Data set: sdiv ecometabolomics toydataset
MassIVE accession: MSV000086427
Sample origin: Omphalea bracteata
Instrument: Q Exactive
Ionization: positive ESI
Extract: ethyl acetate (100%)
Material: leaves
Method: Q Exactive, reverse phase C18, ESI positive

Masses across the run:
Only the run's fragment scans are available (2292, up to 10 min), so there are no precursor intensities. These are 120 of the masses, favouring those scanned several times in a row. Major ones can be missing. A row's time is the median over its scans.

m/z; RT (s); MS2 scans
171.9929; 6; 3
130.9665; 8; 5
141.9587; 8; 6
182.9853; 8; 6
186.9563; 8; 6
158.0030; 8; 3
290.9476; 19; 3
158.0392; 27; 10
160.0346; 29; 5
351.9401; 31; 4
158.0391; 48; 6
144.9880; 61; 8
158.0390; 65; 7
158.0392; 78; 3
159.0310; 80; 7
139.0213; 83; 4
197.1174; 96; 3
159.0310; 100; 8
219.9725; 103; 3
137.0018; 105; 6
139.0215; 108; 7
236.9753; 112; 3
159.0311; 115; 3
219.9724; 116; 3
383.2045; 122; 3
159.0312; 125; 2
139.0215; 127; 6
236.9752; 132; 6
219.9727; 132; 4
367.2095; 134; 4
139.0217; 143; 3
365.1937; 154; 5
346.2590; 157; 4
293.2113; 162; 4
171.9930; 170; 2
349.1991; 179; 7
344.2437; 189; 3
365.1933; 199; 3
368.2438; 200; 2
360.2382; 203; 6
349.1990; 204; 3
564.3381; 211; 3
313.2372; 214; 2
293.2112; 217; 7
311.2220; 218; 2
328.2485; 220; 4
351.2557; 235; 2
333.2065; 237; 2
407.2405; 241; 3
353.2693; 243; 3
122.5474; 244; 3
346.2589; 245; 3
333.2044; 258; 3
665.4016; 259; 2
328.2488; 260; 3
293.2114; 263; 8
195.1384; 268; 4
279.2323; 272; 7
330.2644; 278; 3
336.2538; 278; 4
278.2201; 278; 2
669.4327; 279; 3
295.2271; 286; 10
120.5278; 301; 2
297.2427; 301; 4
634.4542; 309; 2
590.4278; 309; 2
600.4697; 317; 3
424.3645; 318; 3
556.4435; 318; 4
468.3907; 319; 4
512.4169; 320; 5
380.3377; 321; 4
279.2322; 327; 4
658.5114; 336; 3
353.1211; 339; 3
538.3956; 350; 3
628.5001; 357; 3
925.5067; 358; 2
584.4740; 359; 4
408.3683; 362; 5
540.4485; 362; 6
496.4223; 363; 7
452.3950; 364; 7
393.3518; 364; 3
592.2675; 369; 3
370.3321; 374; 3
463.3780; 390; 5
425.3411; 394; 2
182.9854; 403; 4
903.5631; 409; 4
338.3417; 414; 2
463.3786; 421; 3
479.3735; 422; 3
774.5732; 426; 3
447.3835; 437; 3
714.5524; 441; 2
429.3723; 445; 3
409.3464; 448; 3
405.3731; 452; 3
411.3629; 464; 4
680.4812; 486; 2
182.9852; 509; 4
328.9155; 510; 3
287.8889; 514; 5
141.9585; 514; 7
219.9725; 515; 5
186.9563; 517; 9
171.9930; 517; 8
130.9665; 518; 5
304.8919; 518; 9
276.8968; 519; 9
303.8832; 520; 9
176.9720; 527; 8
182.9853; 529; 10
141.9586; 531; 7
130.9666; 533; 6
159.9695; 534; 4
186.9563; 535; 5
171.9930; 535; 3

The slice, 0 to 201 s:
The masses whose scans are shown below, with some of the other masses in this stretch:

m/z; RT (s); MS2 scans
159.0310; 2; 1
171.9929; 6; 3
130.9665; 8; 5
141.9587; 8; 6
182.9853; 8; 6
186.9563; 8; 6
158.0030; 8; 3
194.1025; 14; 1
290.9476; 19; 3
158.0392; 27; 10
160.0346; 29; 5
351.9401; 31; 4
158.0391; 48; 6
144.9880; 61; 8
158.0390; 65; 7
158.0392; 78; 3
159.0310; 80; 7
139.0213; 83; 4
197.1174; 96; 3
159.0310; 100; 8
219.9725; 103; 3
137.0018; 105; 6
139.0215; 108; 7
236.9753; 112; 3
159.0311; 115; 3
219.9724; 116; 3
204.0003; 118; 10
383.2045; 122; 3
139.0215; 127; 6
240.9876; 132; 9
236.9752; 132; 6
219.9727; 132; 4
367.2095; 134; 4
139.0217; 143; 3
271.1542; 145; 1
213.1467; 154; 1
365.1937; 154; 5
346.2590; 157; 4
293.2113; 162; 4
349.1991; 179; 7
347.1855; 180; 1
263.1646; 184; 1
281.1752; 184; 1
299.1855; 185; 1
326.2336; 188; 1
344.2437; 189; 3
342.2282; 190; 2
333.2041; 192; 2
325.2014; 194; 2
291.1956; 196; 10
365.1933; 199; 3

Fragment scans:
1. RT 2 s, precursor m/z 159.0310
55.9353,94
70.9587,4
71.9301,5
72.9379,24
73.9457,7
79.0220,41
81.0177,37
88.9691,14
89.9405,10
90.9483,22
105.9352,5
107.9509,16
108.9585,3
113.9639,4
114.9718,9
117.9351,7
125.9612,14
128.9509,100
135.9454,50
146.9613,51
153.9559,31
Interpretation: Reads as inorganic or metal-containing ion.

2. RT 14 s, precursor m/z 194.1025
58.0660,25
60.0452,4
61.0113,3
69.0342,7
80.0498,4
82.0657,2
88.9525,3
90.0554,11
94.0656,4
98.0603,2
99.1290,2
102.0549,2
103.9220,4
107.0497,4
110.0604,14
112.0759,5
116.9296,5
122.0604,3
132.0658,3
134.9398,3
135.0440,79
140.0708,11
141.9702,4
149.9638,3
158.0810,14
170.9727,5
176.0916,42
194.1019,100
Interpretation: Ion C7H16NO5+, likely [M+H]+ of C7H15NO5; structure open.
Candidates for C7H15NO5 [M+H]+, with the chance of each:
- N-Methylglucosamine, CNC(C=O)C(O)C(O)C(O)CO, p=23%
- RefChem:934833, CNC1C(O)OC(CO)C(O)C1O, p=3%
- something else, p=74%
Fragment ions:
- 194.1019 precursor
- 176.0916 C7H14NO4+ (loss of H2O)
- 158.0810 C7H12NO3+ (loss of 2 H2O)
- 140.0708 C7H10NO2+ (loss of 3 H2O)
- 132.0658 C5H10NO3+ (loss of C2H6O2)
- 112.0759 C6H10NO+
- 110.0604 C6H8NO+
- 94.0656 C6H8N+
- 90.0554 C3H8NO2+ (loss of C4H8O3)
- 80.0498 C5H6N+
- 69.0342 C4H5O+
- 60.0452 C2H6NO+ (loss of C5H10O4)
- 58.0660 C3H8N+ (loss of C4H8O5)

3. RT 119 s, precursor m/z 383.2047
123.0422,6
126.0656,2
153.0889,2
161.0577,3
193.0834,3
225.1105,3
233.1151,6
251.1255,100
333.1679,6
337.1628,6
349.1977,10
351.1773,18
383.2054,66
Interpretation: Ion C18H32NaO7+, likely [M+Na]+ of C18H32O7; structure open. A better scan would help confirm this.
Fragment ions:
- 383.2054 precursor
- 337.1628 C16H26NaO6+ (loss of C2H6O)
- 251.1255 C12H20NaO4+ (loss of C6H12O3)
- 233.1151 C12H18NaO3+ (loss of C6H14O4)
- 123.0422 C5H8NaO2+

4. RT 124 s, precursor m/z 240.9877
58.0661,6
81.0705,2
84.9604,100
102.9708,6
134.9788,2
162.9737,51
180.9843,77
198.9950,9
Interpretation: Reads as inorganic or metal-containing ion.

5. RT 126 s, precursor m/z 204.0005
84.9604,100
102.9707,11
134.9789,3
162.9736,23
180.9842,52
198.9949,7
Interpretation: Reads as inorganic or metal-containing ion.

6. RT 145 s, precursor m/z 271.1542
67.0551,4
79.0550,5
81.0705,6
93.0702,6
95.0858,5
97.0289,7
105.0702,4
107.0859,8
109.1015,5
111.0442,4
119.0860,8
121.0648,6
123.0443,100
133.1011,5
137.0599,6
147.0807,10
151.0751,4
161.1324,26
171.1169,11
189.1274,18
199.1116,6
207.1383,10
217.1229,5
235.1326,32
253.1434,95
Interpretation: Ion C14H23O5+, likely [M+H]+ of C14H22O5; structure open.
Fragment ions:
- 253.1434 C14H21O4+ (loss of H2O)
- 217.1229 C14H17O2+ (loss of 3 H2O)
- 207.1383 C13H19O2+ (loss of CH2O2 + H2O)
- 199.1116 C14H15O+
- 189.1274 C13H17O+
- 171.1169 C13H15+
- 161.1324 C12H17+ (loss of C2H6O5)
- 151.0751 C9H11O2+ (loss of C5H12O3)
- 147.0807 C10H11O+
- 137.0599 C8H9O2+ (loss of C6H14O3)
- 133.1011 C10H13+ (loss of C4H10O5)
- 123.0443 C7H7O2+ (loss of C7H16O3)
- 121.0648 C8H9O+ (loss of C6H14O4)
- 119.0860 C9H11+ (loss of C5H12O5)
- 111.0442 C6H7O2+ (loss of C8H16O3)
- 109.1015 C8H13+ (loss of C6H10O5)
- 107.0859 C8H11+ (loss of C6H12O5)
- 105.0702 C8H9+ (loss of C6H14O5)
- 97.0289 C5H5O2+ (loss of C9H18O3)
- 95.0858 C7H11+ (loss of C7H12O5)
- 93.0702 C7H9+ (loss of C7H14O5)
- 81.0705 C6H9+ (loss of C8H14O5)
- 79.0550 C6H7+ (loss of C8H16O5)
- 67.0551 C5H7+

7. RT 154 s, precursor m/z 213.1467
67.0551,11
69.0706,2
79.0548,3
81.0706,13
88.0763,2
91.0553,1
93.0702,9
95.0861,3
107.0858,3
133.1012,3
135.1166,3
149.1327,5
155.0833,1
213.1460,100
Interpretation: By mass alone: 135.1166 C10H15+. No confident formula. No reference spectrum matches.

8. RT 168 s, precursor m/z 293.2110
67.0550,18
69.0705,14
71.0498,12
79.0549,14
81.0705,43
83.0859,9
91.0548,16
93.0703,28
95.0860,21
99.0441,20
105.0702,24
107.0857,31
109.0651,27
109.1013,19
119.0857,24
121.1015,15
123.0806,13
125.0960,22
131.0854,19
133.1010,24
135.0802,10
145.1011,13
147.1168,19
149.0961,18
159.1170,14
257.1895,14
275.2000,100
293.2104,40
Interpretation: The ion is C18H29O3+.
Fragment ions:
- 293.2104 precursor
- 159.1170 C12H15+ (loss of C6H14O3)
- 149.0961 C10H13O+ (loss of C8H16O2)
- 147.1168 C11H15+ (loss of C7H14O3)
- 145.1011 C11H13+ (loss of C7H16O3)
- 135.0802 C9H11O+ (loss of C9H18O2)
- 133.1010 C10H13+ (loss of C8H16O3)
- 131.0854 C10H11+ (loss of C8H18O3)
- 125.0960 C8H13O+ (loss of C10H16O2)
- 123.0806 C8H11O+ (loss of C10H18O2)
- 121.1015 C9H13+ (loss of C9H16O3)
- 119.0857 C9H11+ (loss of C9H18O3)
- 109.1013 C8H13+ (loss of C10H16O3)
- 109.0651 C7H9O+ (loss of C11H20O2)
- 107.0857 C8H11+ (loss of C10H18O3)
- 105.0702 C8H9+ (loss of C10H20O3)
- 99.0441 C5H7O2+ (loss of C13H22O)
- 95.0860 C7H11+ (loss of C11H18O3)
- 93.0703 C7H9+
- 91.0548 C7H7+
- 83.0859 C6H11+
- 81.0705 C6H9+
- 79.0549 C6H7+
- 71.0498 C4H7O+
- 69.0705 C5H9+
- 67.0550 C5H7+

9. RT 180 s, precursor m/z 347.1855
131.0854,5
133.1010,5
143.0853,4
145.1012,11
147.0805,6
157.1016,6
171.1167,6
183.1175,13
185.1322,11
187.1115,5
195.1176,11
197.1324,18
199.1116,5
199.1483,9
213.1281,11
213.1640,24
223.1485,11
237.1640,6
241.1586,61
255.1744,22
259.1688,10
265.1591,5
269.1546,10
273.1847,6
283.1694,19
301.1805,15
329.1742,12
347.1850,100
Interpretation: The ion is C20H27O5+.
Fragment ions:
- 347.1850 precursor
- 301.1805 C19H25O3+ (loss of CH2O2)
- 283.1694 C19H23O2+ (loss of CH2O2 + H2O)
- 273.1847 C18H25O2+ (loss of C2H2O3)
- 269.1546 C18H21O2+ (loss of C2H6O3)
- 265.1591 C19H21O+
- 255.1744 C18H23O+ (loss of C2H4O4)
- 241.1586 C17H21O+ (loss of C3H6O4)
- 237.1640 C18H21+ (loss of C2H6O5)
- 223.1485 C17H19+ (loss of C3H8O5)
- 213.1640 C16H21+ (loss of C4H6O5)
- 213.1281 C15H17O+ (loss of C5H10O4)
- 199.1483 C15H19+ (loss of C5H8O5)
- 199.1116 C14H15O+ (loss of C6H12O4)
- 197.1324 C15H17+ (loss of C5H10O5)
- 195.1176 C15H15+ (loss of C5H12O5)
- 183.1175 C14H15+ (loss of C6H12O5)
- 171.1167 C13H15+ (loss of C7H12O5)
- 157.1016 C12H13+ (loss of C8H14O5)
- 147.0805 C10H11O+
- 145.1012 C11H13+
- 143.0853 C11H11+
- 133.1010 C10H13+
- 131.0854 C10H11+

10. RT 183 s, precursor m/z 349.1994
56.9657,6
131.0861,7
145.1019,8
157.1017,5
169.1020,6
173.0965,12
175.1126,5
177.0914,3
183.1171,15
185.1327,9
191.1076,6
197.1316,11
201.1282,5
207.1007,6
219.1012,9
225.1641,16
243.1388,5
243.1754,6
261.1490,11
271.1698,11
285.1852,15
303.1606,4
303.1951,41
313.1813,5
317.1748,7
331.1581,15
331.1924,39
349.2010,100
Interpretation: Ion C18H30NaO5+, likely [M+Na]+ of C18H30O5; structure open. This ion alone may not settle the call.
Fragment ions:
- 349.2010 precursor
- 317.1748 C17H26NaO4+ (loss of CH4O)
- 303.1951 C17H28NaO3+ (loss of CH2O2)
- 285.1852 C17H26NaO2+ (loss of CH2O2 + H2O)
- 271.1698 C18H23O2+
- 261.1490 C16H21O3+
- 243.1754 C17H23O+
- 243.1388 C16H19O2+
- 225.1641 C17H21+
- 219.1012 C11H16NaO3+ (loss of C7H14O2)
- 207.1007 C10H16NaO3+ (loss of C8H14O2)
- 191.1076 C12H15O2+
- 185.1327 C14H17+
- 183.1171 C14H15+
- 177.0914 C11H13O2+
- 175.1126 C12H15O+
- 173.0965 C12H13O+
- 169.1020 C13H13+
- 157.1017 C12H13+
- 145.1019 C11H13+
- 131.0861 C10H11+

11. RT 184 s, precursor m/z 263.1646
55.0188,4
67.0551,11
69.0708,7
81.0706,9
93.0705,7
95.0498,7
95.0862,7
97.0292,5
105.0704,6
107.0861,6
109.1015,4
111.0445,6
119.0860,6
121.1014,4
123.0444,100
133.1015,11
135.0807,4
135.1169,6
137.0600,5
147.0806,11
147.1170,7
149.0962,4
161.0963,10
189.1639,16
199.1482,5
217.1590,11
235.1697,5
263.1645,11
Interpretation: The ion is C16H23O3+.
Fragment ions:
- 263.1645 precursor
- 235.1697 C15H23O2+ (loss of CO)
- 217.1590 C15H21O+ (loss of CH2O2)
- 199.1482 C15H19+ (loss of CH2O2 + H2O)
- 189.1639 C14H21+ (loss of C2H2O3)
- 161.0963 C11H13O+ (loss of C5H10O2)
- 149.0962 C10H13O+ (loss of C6H10O2)
- 147.1170 C11H15+ (loss of C5H8O3)
- 147.0806 C10H11O+ (loss of C6H12O2)
- 137.0600 C8H9O2+ (loss of C8H14O)
- 135.1169 C10H15+ (loss of C6H8O3)
- 135.0807 C9H11O+ (loss of C7H12O2)
- 133.1015 C10H13+ (loss of C6H10O3)
- 123.0444 C7H7O2+ (loss of C9H16O)
- 119.0860 C9H11+ (loss of C7H12O3)
- 111.0445 C6H7O2+ (loss of C10H16O)
- 109.1015 C8H13+ (loss of C8H10O3)
- 107.0861 C8H11+ (loss of C8H12O3)
- 105.0704 C8H9+ (loss of C8H14O3)
- 97.0292 C5H5O2+ (loss of C11H18O)
- 95.0862 C7H11+ (loss of C9H12O3)
- 95.0498 C6H7O+ (loss of C10H16O2)
- 93.0705 C7H9+ (loss of C9H14O3)
- 81.0706 C6H9+ (loss of C10H14O3)
- 69.0708 C5H9+ (loss of C11H14O3)
- 67.0551 C5H7+ (loss of C11H16O3)
- 55.0188 C3H3O+

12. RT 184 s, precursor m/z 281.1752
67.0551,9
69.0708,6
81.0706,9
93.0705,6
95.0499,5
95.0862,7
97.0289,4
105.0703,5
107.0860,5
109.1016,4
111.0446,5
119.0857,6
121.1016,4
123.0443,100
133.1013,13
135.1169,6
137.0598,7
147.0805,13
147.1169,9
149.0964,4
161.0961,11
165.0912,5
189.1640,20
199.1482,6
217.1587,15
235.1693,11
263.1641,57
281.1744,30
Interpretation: The ion is C16H25O4+.
Fragment ions:
- 281.1744 precursor
- 263.1641 C16H23O3+ (loss of H2O)
- 235.1693 C15H23O2+ (loss of CH2O2)
- 217.1587 C15H21O+ (loss of CH2O2 + H2O)
- 199.1482 C15H19+
- 189.1640 C14H21+ (loss of C2H4O4)
- 165.0912 C10H13O2+ (loss of C6H12O2)
- 161.0961 C11H13O+ (loss of C5H12O3)
- 149.0964 C10H13O+ (loss of C6H12O3)
- 147.1169 C11H15+ (loss of C5H10O4)
- 147.0805 C10H11O+ (loss of C6H14O3)
- 137.0598 C8H9O2+ (loss of C8H16O2)
- 135.1169 C10H15+ (loss of C6H10O4)
- 133.1013 C10H13+ (loss of C6H12O4)
- 123.0443 C7H7O2+ (loss of C9H18O2)
- 121.1016 C9H13+ (loss of C7H12O4)
- 119.0857 C9H11+ (loss of C7H14O4)
- 111.0446 C6H7O2+ (loss of C10H18O2)
- 109.1016 C8H13+ (loss of C8H12O4)
- 107.0860 C8H11+ (loss of C8H14O4)
- 105.0703 C8H9+ (loss of C8H16O4)
- 97.0289 C5H5O2+ (loss of C11H20O2)
- 95.0862 C7H11+ (loss of C9H14O4)
- 95.0499 C6H7O+ (loss of C10H18O3)
- 93.0705 C7H9+ (loss of C9H16O4)
- 81.0706 C6H9+
- 69.0708 C5H9+
- 67.0551 C5H7+

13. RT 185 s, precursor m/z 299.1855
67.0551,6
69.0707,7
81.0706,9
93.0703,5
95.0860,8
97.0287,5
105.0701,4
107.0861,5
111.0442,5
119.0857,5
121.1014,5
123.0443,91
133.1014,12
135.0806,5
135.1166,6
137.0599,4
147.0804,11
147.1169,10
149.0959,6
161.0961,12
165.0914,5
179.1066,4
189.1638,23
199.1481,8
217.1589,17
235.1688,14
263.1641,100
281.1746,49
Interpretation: Ion C16H27O5+, likely [M+H]+ of C16H26O5; structure open.
Fragment ions:
- 281.1746 C16H25O4+ (loss of H2O)
- 263.1641 C16H23O3+ (loss of 2 H2O)
- 217.1589 C15H21O+
- 199.1481 C15H19+
- 189.1638 C14H21+ (loss of C2H6O5)
- 165.0914 C10H13O2+ (loss of C6H14O3)
- 161.0961 C11H13O+
- 149.0959 C10H13O+ (loss of C6H14O4)
- 147.1169 C11H15+ (loss of C5H12O5)
- 147.0804 C10H11O+
- 135.1166 C10H15+ (loss of C6H12O5)
- 135.0806 C9H11O+ (loss of C7H16O4)
- 133.1014 C10H13+ (loss of C6H14O5)
- 123.0443 C7H7O2+ (loss of C9H20O3)
- 121.1014 C9H13+ (loss of C7H14O5)
- 119.0857 C9H11+ (loss of C7H16O5)
- 111.0442 C6H7O2+ (loss of C10H20O3)
- 107.0861 C8H11+ (loss of C8H16O5)
- 105.0701 C8H9+ (loss of C8H18O5)
- 97.0287 C5H5O2+
- 95.0860 C7H11+
- 93.0703 C7H9+
- 81.0706 C6H9+
- 69.0707 C5H9+
- 67.0551 C5H7+

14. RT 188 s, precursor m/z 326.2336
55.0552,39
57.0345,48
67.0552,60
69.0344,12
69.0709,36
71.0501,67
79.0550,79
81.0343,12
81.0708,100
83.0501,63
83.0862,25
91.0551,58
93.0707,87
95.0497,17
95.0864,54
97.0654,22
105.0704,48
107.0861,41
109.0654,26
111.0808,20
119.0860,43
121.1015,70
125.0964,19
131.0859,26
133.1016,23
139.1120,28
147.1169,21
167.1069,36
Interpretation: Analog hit: 7-hydroxy-1,4a-dimethyl-9-oxo-7-propan-2-yl-2,3,4,4b,5,6,10,10a-octahydrophenanthrene-1-carboxylic acid | CC(C)C1(O)C=C2C(=O)CC3C(C)(C(=O)O)CCCC3(C)C2CC1 | [M+NH4]+ | delta -26.0157 | -C2H2. 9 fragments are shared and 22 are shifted. Ion C18H32NO4+, neutral C18H28O4. Treat the relationship as a lead only.
Fragment ions:
- 147.1169 C11H15+ (loss of C7H17NO4)
- 133.1016 C10H13+ (loss of C8H19NO4)
- 131.0859 C10H11+
- 121.1015 C9H13+
- 119.0860 C9H11+
- 109.0654 C7H9O+
- 107.0861 C8H11+
- 105.0704 C8H9+
- 97.0654 C6H9O+
- 95.0864 C7H11+
- 95.0497 C6H7O+
- 93.0707 C7H9+
- 91.0551 C7H7+
- 83.0862 C6H11+
- 83.0501 C5H7O+
- 81.0708 C6H9+
- 79.0550 C6H7+
- 71.0501 C4H7O+
- 69.0709 C5H9+
- 69.0344 C4H5O+
- 67.0552 C5H7+
- 55.0552 C4H7+

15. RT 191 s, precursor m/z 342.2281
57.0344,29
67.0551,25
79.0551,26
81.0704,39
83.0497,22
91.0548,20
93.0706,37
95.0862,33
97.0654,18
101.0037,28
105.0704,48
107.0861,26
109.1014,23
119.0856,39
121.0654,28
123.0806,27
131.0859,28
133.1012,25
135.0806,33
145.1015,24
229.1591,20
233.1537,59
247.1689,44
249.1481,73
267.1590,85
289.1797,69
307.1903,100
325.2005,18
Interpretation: Ion C18H32NO5+, likely [M+NH4]+ of C18H28O5; structure open.
Fragment ions:
- 307.1903 C18H27O4+ (loss of H2O + NH3)
- 289.1797 C18H25O3+ (loss of 2 H2O + NH3)
- 267.1590 C15H23O4+ (loss of C3H9NO)
- 233.1537 C15H21O2+
- 229.1591 C16H21O+
- 145.1015 C11H13+
- 135.0806 C9H11O+
- 133.1012 C10H13+
- 131.0859 C10H11+
- 123.0806 C8H11O+
- 121.0654 C8H9O+
- 119.0856 C9H11+
- 109.1014 C8H13+
- 107.0861 C8H11+
- 105.0704 C8H9+
- 97.0654 C6H9O+
- 95.0862 C7H11+
- 93.0706 C7H9+
- 91.0548 C7H7+
- 83.0497 C5H7O+
- 81.0704 C6H9+
- 79.0551 C6H7+
- 67.0551 C5H7+
- 57.0344 C3H5O+

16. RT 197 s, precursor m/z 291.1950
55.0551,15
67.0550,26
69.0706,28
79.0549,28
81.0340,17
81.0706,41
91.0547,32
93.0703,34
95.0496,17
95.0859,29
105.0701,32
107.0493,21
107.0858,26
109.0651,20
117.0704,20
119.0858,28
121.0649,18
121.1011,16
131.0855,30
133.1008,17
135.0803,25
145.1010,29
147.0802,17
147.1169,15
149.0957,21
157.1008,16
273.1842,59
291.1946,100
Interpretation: Mass differences fit H2O to 273.1842. By mass alone: 147.1169 C11H15+, 145.1010 C11H13+, 131.0855 C10H11+, 121.1011 C9H13+, 119.0858 C9H11+, 117.0704 C9H9+, 107.0858 C8H11+, 105.0701 C8H9+, 95.0859 C7H11+, 95.0496 C6H7O+, 93.0703 C7H9+, 91.0547 C7H7+, 81.0706 C6H9+, 81.0340 C5H5O+, 79.0549 C6H7+, 69.0706 C5H9+, 67.0550 C5H7+, 55.0551 C4H7+. Often a marker: 91.0547 (benzyl or tropylium); isomers are possible. No confident formula. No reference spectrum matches.

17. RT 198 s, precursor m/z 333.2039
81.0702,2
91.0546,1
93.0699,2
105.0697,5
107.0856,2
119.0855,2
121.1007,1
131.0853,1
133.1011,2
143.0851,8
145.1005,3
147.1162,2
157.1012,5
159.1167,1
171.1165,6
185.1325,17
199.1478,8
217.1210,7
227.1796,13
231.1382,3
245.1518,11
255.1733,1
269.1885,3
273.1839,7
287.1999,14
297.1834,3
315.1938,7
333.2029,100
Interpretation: Mass differences fit H2O to 315.1938, 2 H2O to 297.1834, CH2O2 to 287.1999, C2H4O2 to 273.1839. By mass alone: 159.1167 C12H15+, 133.1011 C10H13+, 131.0853 C10H11+, 119.0855 C9H11+, 107.0856 C8H11+, 105.0697 C8H9+, 93.0699 C7H9+, 91.0546 C7H7+, 81.0702 C6H9+. Formula candidates: C18H30NaO4+ 0.42. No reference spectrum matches.

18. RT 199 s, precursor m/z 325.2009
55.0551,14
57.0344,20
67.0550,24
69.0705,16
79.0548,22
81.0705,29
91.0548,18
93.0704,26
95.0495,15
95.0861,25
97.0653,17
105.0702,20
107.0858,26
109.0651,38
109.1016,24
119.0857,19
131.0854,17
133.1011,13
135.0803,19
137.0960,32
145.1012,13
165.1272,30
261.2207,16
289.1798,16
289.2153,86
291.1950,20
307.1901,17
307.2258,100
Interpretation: Elutes with scan 15, and together they fit one molecule, C18H28O5, as [M+NH4]+ there and [M+H]+ here. That would make the ion C18H29O5+.
Fragment ions:
- 307.1901 C18H27O4+ (loss of H2O)
- 289.1798 C18H25O3+ (loss of 2 H2O)
- 165.1272 C11H17O+ (loss of C7H12O4)
- 145.1012 C11H13+ (loss of C7H16O5)
- 137.0960 C9H13O+ (loss of C9H16O4)
- 135.0803 C9H11O+ (loss of C9H18O4)
- 133.1011 C10H13+ (loss of C8H16O5)
- 131.0854 C10H11+ (loss of C8H18O5)
- 119.0857 C9H11+
- 109.1016 C8H13+
- 109.0651 C7H9O+
- 107.0858 C8H11+
- 105.0702 C8H9+
- 97.0653 C6H9O+
- 95.0861 C7H11+
- 95.0495 C6H7O+
- 93.0704 C7H9+
- 91.0548 C7H7+
- 81.0705 C6H9+
- 79.0548 C6H7+
- 69.0705 C5H9+
- 67.0550 C5H7+
- 57.0344 C3H5O+
- 55.0551 C4H7+

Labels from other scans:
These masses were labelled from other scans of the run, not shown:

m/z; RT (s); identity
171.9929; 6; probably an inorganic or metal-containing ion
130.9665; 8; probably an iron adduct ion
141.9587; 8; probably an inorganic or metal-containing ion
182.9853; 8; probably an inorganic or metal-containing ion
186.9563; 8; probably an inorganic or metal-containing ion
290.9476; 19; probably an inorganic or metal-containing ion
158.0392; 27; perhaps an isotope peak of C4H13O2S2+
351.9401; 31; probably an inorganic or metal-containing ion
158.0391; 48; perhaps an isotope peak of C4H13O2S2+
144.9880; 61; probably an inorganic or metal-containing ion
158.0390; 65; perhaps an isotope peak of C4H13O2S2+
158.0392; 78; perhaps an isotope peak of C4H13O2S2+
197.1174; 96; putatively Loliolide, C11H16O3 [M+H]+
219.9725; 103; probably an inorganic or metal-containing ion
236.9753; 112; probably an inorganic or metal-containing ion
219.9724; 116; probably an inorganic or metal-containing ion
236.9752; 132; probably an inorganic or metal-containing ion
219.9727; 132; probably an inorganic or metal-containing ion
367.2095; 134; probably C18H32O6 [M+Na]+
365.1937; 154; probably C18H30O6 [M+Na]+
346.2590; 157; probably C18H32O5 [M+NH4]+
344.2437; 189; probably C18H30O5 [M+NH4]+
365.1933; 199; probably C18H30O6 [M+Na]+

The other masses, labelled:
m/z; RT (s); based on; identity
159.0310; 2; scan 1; probably an inorganic or metal-containing ion
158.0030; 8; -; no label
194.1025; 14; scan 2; probably C7H15NO5 [M+H]+
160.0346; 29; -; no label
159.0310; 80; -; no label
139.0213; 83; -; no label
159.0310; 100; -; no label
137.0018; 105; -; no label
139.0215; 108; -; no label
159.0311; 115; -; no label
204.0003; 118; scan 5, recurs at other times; probably an inorganic or metal-containing ion (perhaps background, or a peak's tail)
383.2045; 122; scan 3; probably C18H32O7 [M+Na]+
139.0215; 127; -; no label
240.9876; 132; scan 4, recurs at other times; probably an inorganic or metal-containing ion (perhaps background, or a peak's tail)
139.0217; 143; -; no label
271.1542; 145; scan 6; probably C14H22O5 [M+H]+
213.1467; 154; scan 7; no label
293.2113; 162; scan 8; C18H29O3+
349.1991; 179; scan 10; probably C18H30O5 [M+Na]+
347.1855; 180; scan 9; C20H27O5+
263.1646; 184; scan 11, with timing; probably [M+H-2H2O]+ of the molecule that gives 299.1855 (C16H26O5)
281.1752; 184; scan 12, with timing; probably [M+H-H2O]+ of the molecule that gives 299.1855 (C16H26O5)
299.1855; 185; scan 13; probably C16H26O5 [M+H]+
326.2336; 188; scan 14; probably C18H28O4 [M+NH4]+
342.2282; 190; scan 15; probably C18H28O5 [M+NH4]+
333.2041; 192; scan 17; no label
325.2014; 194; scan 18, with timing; probably [M+H]+ of the molecule that gives 342.2282 (C18H28O5)
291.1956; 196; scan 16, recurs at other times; no label (perhaps background, or a peak's tail)

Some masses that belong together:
- At 185 s, 3 masses probably come from one molecule, C16H26O5: 299.1855 [M+H]+, 281.1752 [M+H-H2O]+ and 263.1646 [M+H-2H2O]+.
- At 190 s, 2 masses probably come from one molecule, C18H28O5: 342.2282 [M+NH4]+ and 325.2014 [M+H]+.